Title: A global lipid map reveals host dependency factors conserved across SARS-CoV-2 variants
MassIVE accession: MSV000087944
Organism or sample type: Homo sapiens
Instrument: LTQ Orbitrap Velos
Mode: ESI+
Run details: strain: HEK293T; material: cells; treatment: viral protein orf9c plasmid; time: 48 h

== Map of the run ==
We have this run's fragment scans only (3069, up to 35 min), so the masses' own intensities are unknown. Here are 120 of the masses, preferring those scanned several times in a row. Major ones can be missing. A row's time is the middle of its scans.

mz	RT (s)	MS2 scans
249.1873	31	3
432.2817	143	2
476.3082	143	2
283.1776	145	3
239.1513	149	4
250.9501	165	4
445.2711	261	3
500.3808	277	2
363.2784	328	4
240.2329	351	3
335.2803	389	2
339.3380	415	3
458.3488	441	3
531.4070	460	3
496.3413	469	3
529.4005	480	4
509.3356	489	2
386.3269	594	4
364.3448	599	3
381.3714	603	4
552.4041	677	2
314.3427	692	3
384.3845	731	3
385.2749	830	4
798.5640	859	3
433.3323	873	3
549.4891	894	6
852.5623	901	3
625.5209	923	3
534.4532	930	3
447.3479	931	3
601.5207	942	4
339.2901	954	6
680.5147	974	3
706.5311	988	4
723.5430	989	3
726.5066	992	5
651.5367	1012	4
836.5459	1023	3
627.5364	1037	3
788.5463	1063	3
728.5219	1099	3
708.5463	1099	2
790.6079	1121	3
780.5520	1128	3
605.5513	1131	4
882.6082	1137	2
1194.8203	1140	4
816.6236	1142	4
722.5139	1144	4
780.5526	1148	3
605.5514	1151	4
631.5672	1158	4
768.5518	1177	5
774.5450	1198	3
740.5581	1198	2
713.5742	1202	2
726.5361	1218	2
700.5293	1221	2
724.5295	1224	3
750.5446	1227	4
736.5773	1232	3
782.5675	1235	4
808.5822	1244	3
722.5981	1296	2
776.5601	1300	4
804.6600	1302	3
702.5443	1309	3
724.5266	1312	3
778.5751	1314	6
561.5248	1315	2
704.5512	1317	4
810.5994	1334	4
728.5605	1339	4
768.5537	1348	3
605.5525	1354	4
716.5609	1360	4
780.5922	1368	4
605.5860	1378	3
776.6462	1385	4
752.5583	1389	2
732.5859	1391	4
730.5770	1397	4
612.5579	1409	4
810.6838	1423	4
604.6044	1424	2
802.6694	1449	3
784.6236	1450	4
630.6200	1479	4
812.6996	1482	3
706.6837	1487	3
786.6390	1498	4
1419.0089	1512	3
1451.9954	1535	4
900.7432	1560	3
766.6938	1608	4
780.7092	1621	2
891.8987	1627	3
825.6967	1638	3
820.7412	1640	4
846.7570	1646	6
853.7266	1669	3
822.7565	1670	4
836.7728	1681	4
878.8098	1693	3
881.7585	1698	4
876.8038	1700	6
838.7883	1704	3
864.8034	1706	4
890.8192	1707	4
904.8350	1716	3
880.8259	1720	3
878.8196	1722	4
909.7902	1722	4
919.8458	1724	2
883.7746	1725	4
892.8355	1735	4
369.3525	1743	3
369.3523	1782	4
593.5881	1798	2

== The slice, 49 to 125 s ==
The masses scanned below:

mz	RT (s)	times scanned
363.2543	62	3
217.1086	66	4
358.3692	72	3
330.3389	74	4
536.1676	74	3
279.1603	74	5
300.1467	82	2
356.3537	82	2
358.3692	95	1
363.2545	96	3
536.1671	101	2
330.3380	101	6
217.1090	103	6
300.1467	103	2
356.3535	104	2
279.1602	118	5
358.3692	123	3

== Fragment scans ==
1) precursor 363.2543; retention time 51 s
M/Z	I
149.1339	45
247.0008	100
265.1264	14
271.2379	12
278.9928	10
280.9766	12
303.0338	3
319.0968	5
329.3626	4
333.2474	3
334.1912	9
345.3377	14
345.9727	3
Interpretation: Best ion formula, uncertain: C22H35O4+. This scan alone may not settle the call. Much of the strong signal is not assigned to this ion.

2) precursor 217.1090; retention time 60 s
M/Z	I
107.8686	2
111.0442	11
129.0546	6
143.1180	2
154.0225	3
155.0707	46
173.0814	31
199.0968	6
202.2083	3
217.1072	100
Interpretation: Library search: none. Formula: undetermined. Fragments with one fitting formula: 173.0814 C8H13O4+, 155.0707 C8H11O3+, 143.1180 C7H15N2O+, 129.0546 C6H9O3+, 111.0442 C6H7O2+.

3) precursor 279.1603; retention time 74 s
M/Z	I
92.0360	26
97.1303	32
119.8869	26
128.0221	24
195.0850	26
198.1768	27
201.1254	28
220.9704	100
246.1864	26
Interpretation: Best ion formula, uncertain: C16H23O4+. This scan alone may not settle the call.

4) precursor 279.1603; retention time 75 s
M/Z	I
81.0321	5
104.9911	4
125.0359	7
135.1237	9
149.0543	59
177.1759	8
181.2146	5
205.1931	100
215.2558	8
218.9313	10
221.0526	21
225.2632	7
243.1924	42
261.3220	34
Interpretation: Best ion formula, uncertain: C16H23O4+. This scan alone may not settle the call. Much of the strong signal is not assigned to this ion.

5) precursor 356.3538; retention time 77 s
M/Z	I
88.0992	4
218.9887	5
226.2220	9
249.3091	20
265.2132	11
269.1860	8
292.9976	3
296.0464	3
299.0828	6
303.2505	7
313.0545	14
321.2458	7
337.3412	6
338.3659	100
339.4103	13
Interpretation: Best ion formula, uncertain: C22H46NO2+. This scan alone may not settle the call. Much of the strong signal is not assigned to this ion.

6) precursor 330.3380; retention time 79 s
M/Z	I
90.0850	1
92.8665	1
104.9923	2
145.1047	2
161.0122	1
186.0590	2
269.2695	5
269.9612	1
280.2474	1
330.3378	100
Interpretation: Best ion formula, uncertain: C20H44NO2+.

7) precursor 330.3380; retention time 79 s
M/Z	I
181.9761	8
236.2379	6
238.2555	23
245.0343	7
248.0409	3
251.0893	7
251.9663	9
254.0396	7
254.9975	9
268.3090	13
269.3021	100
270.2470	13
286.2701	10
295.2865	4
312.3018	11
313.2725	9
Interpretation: Best ion formula, uncertain: C20H44NO2+. Much of the strong signal is not assigned to this ion.

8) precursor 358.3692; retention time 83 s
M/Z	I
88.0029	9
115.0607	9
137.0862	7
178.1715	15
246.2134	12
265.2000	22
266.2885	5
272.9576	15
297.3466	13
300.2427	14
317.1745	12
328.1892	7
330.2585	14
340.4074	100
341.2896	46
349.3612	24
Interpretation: Best ion formula, uncertain: C22H48NO2+. Much of the strong signal is not assigned to this ion.

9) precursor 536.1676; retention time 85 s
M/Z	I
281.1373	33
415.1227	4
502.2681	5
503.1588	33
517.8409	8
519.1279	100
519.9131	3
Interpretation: Likely siloxane background ion. This scan alone may not settle the call.

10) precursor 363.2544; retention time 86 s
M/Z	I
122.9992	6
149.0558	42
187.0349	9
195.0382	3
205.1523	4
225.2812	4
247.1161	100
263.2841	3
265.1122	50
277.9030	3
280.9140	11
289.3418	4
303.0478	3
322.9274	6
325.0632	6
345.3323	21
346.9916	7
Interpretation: The ion is C22H35O4+. This scan alone may not settle the call. Much of the strong signal is not assigned to this ion.

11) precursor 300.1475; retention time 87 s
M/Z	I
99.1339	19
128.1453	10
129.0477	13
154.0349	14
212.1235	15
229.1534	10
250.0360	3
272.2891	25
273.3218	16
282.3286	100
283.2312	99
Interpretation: Best ion formula, uncertain: C14H23ClN3O2+. This scan alone may not settle the call. Much of the strong signal is not assigned to this ion.

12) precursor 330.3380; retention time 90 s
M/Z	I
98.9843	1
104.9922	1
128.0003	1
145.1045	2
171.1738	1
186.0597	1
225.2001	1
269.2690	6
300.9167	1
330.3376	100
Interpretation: Best ion formula, uncertain: C20H44NO2+.

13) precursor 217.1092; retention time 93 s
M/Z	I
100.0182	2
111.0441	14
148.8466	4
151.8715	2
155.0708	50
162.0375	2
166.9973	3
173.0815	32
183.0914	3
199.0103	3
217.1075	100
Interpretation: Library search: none. Formula: undetermined. Fragments with one fitting formula: 173.0815 C8H13O4+, 155.0708 C8H11O3+.

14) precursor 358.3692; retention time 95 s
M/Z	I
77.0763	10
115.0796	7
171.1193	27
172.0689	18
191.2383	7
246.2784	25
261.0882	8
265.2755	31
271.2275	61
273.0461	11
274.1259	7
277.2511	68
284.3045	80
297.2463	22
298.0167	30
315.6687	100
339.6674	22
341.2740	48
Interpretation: The ion is C22H48NO2+. This scan alone may not settle the call. Much of the strong signal is not assigned to this ion.

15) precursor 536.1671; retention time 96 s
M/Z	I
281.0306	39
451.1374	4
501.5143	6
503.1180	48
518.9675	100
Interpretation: Likely siloxane background ion. This scan alone may not settle the call.

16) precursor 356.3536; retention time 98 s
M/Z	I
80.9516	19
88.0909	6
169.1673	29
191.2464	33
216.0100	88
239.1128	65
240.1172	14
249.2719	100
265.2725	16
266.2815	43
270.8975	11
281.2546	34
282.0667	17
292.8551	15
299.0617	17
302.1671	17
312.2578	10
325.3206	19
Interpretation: Best ion formula, uncertain: C22H46NO2+. Much of the strong signal is not assigned to this ion.

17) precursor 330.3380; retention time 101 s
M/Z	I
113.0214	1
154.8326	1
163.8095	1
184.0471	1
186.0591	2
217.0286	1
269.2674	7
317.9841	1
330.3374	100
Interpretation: Best ion formula, uncertain: C20H44NO2+.

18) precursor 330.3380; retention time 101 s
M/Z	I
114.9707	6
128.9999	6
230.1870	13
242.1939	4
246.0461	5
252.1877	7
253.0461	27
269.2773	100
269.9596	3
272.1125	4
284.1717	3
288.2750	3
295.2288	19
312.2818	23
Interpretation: The ion is C20H44NO2+. This scan alone may not settle the call. Much of the strong signal is not assigned to this ion.

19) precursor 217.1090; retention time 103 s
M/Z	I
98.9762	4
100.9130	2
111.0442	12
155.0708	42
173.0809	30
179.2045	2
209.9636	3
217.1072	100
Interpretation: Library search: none. Formula: undetermined. Fragments with one fitting formula: 155.0708 C8H11O3+, 111.0442 C6H7O2+.

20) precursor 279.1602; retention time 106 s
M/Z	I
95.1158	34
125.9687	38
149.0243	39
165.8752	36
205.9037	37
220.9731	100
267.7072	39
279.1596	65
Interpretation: Best ion formula, uncertain: C16H23O4+. This scan alone may not settle the call.

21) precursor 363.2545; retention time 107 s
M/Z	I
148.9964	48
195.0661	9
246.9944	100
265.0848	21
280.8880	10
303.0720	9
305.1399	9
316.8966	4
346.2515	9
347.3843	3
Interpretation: Best ion formula, uncertain: C22H35O4+. This scan alone may not settle the call. Much of the strong signal is not assigned to this ion.

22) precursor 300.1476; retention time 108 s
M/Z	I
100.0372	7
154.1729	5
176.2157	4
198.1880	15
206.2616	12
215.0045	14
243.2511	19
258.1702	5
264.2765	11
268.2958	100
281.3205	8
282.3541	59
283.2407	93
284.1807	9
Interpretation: Best ion formula, uncertain: C14H23ClN3O2+. This scan alone may not settle the call. Much of the strong signal is not assigned to this ion.

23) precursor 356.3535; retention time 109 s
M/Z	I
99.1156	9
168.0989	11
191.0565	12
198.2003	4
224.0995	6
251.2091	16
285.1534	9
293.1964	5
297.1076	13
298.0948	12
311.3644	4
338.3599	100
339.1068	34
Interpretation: Best ion formula, uncertain: C22H46NO2+. Much of the strong signal is not assigned to this ion.

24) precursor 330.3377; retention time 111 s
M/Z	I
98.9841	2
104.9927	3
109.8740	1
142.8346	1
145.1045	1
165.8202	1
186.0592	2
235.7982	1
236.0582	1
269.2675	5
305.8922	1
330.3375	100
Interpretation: Best ion formula, uncertain: C20H44NO2+.

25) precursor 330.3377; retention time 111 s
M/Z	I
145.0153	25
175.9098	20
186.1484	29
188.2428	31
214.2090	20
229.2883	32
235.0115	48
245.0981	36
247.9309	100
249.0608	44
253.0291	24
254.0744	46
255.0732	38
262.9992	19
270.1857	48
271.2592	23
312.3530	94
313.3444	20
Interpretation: Best ion formula, uncertain: C20H44NO2+. Much of the strong signal is not assigned to this ion.

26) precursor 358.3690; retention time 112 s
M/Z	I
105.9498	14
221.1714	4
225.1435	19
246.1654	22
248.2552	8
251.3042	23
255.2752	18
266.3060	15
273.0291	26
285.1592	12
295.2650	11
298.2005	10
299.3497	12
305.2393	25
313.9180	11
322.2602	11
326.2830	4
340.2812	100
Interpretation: Best ion formula, uncertain: C22H48NO2+. Much of the strong signal is not assigned to this ion.

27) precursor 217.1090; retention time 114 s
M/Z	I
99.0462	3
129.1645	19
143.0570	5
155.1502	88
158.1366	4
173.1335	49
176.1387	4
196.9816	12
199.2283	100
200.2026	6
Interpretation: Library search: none. Formula: undetermined.

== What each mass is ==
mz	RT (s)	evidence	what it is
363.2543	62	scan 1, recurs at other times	tentatively C22H35O4+ (the spectrum may be mixed) (perhaps background, or a peak's tail)
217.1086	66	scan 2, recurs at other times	unlabelled (perhaps background, or a peak's tail)
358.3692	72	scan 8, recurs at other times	tentatively C22H48NO2+ (the spectrum may be mixed) (perhaps background, or a peak's tail)
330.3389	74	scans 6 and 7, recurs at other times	tentatively C20H44NO2+ (perhaps background, or a peak's tail)
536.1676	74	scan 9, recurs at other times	probably a siloxane background ion (perhaps background, or a peak's tail)
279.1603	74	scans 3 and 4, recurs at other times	tentatively C16H23O4+ (perhaps background, or a peak's tail)
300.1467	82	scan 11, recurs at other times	tentatively C14H23ClN3O2+ (the spectrum may be mixed) (perhaps background, or a peak's tail)
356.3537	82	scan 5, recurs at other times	tentatively C22H46NO2+ (the spectrum may be mixed) (perhaps background, or a peak's tail)
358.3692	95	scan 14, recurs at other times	probably C22H48NO2+ (the spectrum may be mixed) (perhaps background, or a peak's tail)
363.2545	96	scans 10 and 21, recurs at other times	probably C22H35O4+ (the spectrum may be mixed) (perhaps background, or a peak's tail)
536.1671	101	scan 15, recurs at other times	probably a siloxane background ion (perhaps background, or a peak's tail)
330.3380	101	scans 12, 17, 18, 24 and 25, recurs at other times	tentatively C20H44NO2+ (perhaps background, or a peak's tail)
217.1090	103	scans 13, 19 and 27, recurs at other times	unlabelled (perhaps background, or a peak's tail)
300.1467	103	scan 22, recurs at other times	tentatively C14H23ClN3O2+ (the spectrum may be mixed) (perhaps background, or a peak's tail)
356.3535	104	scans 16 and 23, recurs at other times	tentatively C22H46NO2+ (the spectrum may be mixed) (perhaps background, or a peak's tail)
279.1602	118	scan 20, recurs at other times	tentatively C16H23O4+ (perhaps background, or a peak's tail)
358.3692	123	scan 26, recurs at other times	tentatively C22H48NO2+ (the spectrum may be mixed) (perhaps background, or a peak's tail)